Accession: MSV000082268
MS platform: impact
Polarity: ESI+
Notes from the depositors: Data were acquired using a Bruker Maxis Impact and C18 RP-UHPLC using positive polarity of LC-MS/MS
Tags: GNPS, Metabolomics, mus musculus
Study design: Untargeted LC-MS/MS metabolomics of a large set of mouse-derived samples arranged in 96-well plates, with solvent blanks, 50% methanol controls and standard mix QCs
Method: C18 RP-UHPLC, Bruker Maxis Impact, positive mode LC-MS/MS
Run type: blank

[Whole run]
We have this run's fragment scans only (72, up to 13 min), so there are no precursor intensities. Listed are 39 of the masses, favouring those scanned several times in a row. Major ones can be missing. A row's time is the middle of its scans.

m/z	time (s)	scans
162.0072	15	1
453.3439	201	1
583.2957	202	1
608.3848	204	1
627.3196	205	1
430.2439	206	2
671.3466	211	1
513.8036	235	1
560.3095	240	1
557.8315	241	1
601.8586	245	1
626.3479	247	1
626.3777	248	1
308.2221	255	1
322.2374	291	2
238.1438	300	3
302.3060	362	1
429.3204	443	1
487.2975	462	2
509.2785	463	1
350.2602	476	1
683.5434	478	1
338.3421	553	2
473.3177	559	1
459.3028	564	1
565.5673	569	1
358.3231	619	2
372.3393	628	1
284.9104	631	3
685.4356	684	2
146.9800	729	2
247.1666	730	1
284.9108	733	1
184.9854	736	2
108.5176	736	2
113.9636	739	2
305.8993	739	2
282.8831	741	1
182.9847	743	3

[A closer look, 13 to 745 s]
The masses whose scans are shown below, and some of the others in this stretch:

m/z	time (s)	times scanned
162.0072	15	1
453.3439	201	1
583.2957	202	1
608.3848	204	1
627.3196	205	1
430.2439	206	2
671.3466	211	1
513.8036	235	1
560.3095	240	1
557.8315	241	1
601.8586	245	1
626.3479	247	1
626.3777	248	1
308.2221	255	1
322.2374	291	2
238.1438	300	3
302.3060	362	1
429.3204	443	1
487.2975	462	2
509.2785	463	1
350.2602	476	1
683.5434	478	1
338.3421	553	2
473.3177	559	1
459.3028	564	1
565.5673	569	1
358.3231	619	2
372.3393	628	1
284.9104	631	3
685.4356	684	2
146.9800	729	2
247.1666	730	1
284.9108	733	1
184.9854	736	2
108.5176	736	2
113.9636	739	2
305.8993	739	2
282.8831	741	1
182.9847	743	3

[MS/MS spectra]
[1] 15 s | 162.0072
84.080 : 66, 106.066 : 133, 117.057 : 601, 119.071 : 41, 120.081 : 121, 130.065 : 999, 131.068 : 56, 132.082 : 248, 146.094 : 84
No formula scored well. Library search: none.

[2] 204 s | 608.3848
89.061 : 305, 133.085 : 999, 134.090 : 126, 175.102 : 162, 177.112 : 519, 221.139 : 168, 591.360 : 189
[M+NH4]+ of C26H54O14, probably HO-PEG13-OH, OCCOCCOCCOCCOCCOCCOCCOCCOCCOCCOCCOCCOCCO. Class: Organooxygen compounds.
Possible structures for C26H54O14 [M+NH4]+ (probability):
  HO-PEG13-OH, OCCOCCOCCOCCOCCOCCOCCOCCOCCOCCOCCOCCOCCO, p=0.83
  something else, p=0.17
Fragment ions:
  591.360 C26H55O14+ (loss of NH3)
  221.139 C10H21O5+ from *CCOCCOCCOCCOCCO
  177.112 C8H17O4+ from *CCOCCOCCOCCO
  133.085 C6H13O3+ from *CCOCCOCCO

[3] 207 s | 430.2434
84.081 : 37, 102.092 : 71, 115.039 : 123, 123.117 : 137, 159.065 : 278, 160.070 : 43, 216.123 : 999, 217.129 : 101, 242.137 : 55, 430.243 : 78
[M+H]+ of C21H35NO8, probably COC(=O)CCC(=O)OCCN1C(C)(C)CC(OC(=O)CCC(=O)OC)CC1(C)C. Class: Carboxylic acids and derivatives.
Possible structures for C21H35NO8 [M+H]+ (probability):
  COC(=O)CCC(=O)OCCN1C(C)(C)CC(OC(=O)CCC(=O)OC)CC1(C)C, p=0.78
  something else, p=0.22
Fragment ions:
  430.243 C21H36NO8+ (precursor)
  242.137 C12H20NO4+
  216.123 C10H18NO4+
  159.065 C7H11O4+ from *CCOC(=O)CCC(=O)OC
  123.117 C9H15+
  115.039 C5H7O3+ from *C(=O)CCC(=O)OC
  102.092 C5H12NO+

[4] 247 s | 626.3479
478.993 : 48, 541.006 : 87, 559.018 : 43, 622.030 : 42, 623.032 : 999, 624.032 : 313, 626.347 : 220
Best ion formula, uncertain: C32H52NO11+. A better scan would help confirm this. Much of the strong signal is not assigned to this ion.

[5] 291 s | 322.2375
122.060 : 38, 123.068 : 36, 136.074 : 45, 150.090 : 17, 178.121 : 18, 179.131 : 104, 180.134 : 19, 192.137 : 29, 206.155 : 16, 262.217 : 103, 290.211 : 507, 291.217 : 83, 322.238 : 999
[M+H]+ of C19H31NO3; a weak lead is methyl 12-(5-hydroxy-6-methyl-2-pyridinyl)dodecanoate, COC(=O)CCCCCCCCCCCc1ccc(O)c(C)n1 or something close to it.
Possible structures for C19H31NO3 [M+H]+ (probability):
  methyl 12-(5-hydroxy-6-methyl-2-pyridinyl)dodecanoate, COC(=O)CCCCCCCCCCCc1ccc(O)c(C)n1, p=0.27
  something else, p=0.73
Fragment ions:
  322.238 C19H32NO3+ (precursor)
  290.211 C18H28NO2+ (loss of CH4O)
  262.217 C17H28NO+ (loss of C2H4O2)
  192.137 C12H18NO+
  179.131 C11H17NO+•
  122.060 C7H8NO+

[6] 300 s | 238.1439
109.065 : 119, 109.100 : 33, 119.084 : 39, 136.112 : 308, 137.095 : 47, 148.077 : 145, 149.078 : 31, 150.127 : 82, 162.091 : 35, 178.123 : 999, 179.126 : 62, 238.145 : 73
C13H20NO3+; most likely C13H19NO3 as [M+H]+. No structure assigned.
Fragment ions:
  238.145 C13H20NO3+ (precursor)
  178.123 C11H16NO+ (loss of C2H4O2)
  150.127 C10H16N+ (loss of C3H4O3)
  137.095 C9H13O+
  136.112 C9H14N+
  109.065 C7H9O+

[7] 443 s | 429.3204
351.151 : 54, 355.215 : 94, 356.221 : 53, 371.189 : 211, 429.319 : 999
Best ion formula, uncertain: C24H45O6+. A better scan would help confirm this.

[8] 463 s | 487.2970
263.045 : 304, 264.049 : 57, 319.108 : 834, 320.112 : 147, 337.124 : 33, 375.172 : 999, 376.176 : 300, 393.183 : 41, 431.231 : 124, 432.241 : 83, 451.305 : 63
Tentatively CC(C)(C)c1cc2c(c(C(C)(C)C)c1)OP(=O)(O)Oc1c(cc(C(C)(C)C)cc1C(C)(C)C)C2 (C29H43O4P, [M+H]+). Class: Organic phosphoric acids and derivatives.
Possible structures for C29H43O4P [M+H]+ (probability):
  CC(C)(C)c1cc2c(c(C(C)(C)C)c1)OP(=O)(O)Oc1c(cc(C(C)(C)C)cc1C(C)(C)C)C2, p=0.52
  CC(C)(C)c1ccc2c(C(C)(C)C)c1Cc1c(C(C)(C)C)ccc(c1C(C)(C)C)OP(=O)(O)O2, p=0.04
  COP1(=O)Oc2c(cc(C(C)(C)C)cc2C(C)(C)C)-c2cc(C(C)(C)C)cc(C(C)(C)C)c2O1, p=0.04
  CC(C)(C)c1cc2c(c(C(C)(C)C)c1)Cc1c(cc(C(C)(C)C)cc1C(C)(C)C)OP(=O)(O)O2, p=0.04
  something else, p=0.36
Fragment ions:
  431.231 C25H36O4P+ (loss of C4H8)
  375.172 C21H28O4P+
  319.108 C17H20O4P+
  263.045 C13H12O4P+

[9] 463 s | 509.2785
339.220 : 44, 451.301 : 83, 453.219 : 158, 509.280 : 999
Appears at about the same time as scan 8, and together they fit one molecule, C29H43O4P, as [M+H]+ there and [M+Na]+ here. That would make the ion C29H43NaO4P+.

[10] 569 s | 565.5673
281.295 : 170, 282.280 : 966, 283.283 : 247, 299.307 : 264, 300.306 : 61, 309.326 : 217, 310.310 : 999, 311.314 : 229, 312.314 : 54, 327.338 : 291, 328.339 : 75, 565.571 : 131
[M+H]+ of C36H72N2O2; probably N-[2-(hexadecanoylamino)ethyl]octadecanamide, CCCCCCCCCCCCCCCCCC(=O)NCCNC(=O)CCCCCCCCCCCCCCC or a near isomer. Class: Fatty Acyls.
Fragment ions:
  565.571 C36H73N2O2+ (precursor)
  327.338 C20H43N2O+
  310.310 C20H40NO+
  309.326 C20H41N2+
  299.307 C18H39N2O+
  282.280 C18H36NO+
  281.295 C18H37N2+

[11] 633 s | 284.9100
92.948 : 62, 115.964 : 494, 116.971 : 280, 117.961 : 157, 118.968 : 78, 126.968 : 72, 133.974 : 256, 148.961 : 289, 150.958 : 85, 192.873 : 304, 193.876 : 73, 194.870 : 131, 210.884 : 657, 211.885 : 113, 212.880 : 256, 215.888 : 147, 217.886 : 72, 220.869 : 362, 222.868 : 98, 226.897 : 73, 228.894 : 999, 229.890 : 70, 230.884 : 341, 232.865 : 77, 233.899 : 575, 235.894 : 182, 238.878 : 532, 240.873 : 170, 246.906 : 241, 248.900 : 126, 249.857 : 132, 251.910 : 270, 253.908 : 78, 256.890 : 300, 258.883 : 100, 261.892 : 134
Likely inorganic or metal-containing ion.

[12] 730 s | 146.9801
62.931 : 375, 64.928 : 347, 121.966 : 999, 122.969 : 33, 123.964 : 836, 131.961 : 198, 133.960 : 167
Likely inorganic or metal-containing ion.

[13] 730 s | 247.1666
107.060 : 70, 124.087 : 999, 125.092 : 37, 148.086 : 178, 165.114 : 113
Best ion formula, uncertain: C12H19N6+.
Fragment ions:
  165.114 C8H13N4+ (loss of C4H6N2)
  148.086 C8H10N3+ (loss of C4H9N3)
  124.087 C6H10N3+
  107.060 C6H7N2+

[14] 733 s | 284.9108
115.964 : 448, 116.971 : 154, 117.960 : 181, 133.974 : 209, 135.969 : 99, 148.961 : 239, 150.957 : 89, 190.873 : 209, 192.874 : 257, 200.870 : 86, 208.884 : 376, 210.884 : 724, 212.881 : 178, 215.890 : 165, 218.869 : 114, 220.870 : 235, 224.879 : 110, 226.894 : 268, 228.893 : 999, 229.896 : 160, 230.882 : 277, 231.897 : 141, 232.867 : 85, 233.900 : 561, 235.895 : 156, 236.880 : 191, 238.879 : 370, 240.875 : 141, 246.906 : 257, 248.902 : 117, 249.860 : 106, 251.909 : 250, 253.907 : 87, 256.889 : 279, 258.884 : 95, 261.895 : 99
Likely inorganic or metal-containing ion.

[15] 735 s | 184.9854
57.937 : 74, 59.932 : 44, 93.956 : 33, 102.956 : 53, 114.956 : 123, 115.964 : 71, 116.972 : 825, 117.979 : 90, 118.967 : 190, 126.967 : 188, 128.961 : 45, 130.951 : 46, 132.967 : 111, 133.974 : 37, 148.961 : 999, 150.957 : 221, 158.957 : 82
Likely inorganic or metal-containing ion.

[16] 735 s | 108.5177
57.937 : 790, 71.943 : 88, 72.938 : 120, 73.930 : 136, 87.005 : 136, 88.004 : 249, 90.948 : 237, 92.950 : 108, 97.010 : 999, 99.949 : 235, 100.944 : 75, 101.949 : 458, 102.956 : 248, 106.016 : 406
Likely inorganic or metal-containing ion. A better scan would help confirm this.

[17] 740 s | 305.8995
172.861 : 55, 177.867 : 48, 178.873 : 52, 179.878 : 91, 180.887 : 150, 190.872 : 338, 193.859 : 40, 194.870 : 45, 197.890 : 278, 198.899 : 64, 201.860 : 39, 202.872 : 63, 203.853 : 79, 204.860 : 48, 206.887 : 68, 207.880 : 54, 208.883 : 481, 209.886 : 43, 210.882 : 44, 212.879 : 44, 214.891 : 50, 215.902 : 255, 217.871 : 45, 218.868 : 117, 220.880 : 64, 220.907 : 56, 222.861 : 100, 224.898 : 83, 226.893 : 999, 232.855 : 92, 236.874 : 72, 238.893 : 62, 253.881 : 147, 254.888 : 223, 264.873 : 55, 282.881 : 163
Likely inorganic or metal-containing ion.

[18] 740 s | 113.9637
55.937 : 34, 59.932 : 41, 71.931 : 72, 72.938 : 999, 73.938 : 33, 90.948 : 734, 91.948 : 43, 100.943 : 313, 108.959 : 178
Likely inorganic or metal-containing ion.

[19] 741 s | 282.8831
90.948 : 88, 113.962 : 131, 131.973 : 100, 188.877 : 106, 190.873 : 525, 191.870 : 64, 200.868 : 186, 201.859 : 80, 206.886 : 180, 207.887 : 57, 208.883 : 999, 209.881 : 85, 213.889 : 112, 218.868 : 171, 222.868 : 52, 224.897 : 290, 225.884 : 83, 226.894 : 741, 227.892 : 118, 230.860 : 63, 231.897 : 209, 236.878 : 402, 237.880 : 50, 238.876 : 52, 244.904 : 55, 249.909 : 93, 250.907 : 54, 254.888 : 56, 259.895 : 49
Likely inorganic or metal-containing ion.

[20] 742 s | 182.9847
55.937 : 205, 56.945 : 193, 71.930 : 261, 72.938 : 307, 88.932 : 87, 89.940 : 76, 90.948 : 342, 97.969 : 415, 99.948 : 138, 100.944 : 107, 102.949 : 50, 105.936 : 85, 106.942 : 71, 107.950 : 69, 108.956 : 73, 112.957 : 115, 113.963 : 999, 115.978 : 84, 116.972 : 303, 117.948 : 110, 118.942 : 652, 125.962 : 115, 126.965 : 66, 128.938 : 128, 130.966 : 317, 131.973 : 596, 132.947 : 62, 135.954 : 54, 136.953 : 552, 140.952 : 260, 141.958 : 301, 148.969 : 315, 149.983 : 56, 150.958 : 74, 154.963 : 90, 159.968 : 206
Likely inorganic or metal-containing ion.

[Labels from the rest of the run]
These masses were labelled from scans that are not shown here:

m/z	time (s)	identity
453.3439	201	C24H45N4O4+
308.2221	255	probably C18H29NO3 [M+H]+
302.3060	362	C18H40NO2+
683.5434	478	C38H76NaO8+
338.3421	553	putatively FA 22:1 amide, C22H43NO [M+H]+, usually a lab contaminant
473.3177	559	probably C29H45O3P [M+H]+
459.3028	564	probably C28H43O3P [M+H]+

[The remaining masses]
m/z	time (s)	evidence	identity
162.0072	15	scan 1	unassigned
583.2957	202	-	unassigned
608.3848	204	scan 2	likely HO-PEG13-OH, C26H54O14 [M+NH4]+, usually a lab contaminant
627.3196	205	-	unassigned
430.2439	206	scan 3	likely COC(=O)CCC(=O)OCCN1C(C)(C)CC(OC(=O)CCC(=O)OC)CC1(C)C, C21H35NO8 [M+H]+, usually a lab contaminant
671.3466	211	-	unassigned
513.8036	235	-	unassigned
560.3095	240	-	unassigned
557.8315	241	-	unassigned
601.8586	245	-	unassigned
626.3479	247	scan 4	tentatively C32H52NO11+ (the spectrum may be mixed)
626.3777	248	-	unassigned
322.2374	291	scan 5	tentatively methyl 12-(5-hydroxy-6-methyl-2-pyridinyl)dodecanoate or an isomer, C19H31NO3 [M+H]+
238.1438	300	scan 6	probably C13H19NO3 [M+H]+
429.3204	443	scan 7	tentatively C24H45O6+
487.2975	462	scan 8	tentatively CC(C)(C)c1cc2c(c(C(C)(C)C)c1)OP(=O)(O)Oc1c(cc(C(C)(C)C)cc1C(C)(C)C)C2, C29H43O4P [M+H]+, usually a lab contaminant
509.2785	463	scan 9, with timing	probably [M+Na]+ of the molecule that gives 487.2975 (C29H43O4P), usually a lab contaminant
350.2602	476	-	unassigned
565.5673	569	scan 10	likely N-[2-(hexadecanoylamino)ethyl]octadecanamide or an isomer, C36H72N2O2 [M+H]+, usually a lab contaminant
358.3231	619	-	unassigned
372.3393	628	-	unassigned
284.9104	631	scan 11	probably an inorganic or metal-containing ion
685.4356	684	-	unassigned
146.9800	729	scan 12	probably an inorganic or metal-containing ion
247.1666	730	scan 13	tentatively C12H19N6+
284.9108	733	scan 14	probably an inorganic or metal-containing ion
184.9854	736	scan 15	probably an inorganic or metal-containing ion
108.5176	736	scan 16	probably an inorganic or metal-containing ion
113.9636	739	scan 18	probably an inorganic or metal-containing ion
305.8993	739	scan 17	probably an inorganic or metal-containing ion
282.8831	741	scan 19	probably an inorganic or metal-containing ion
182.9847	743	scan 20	probably an inorganic or metal-containing ion

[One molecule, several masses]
- At 462 s, 2 masses probably come from one molecule, tentatively CC(C)(C)c1cc2c(c(C(C)(C)C)c1)OP(=O)(O)Oc1c(cc(C(C)(C)C)cc1C(C)(C)C)C2 (C29H43O4P), usually a lab contaminant: 487.2975 [M+H]+ and 509.2785 [M+Na]+.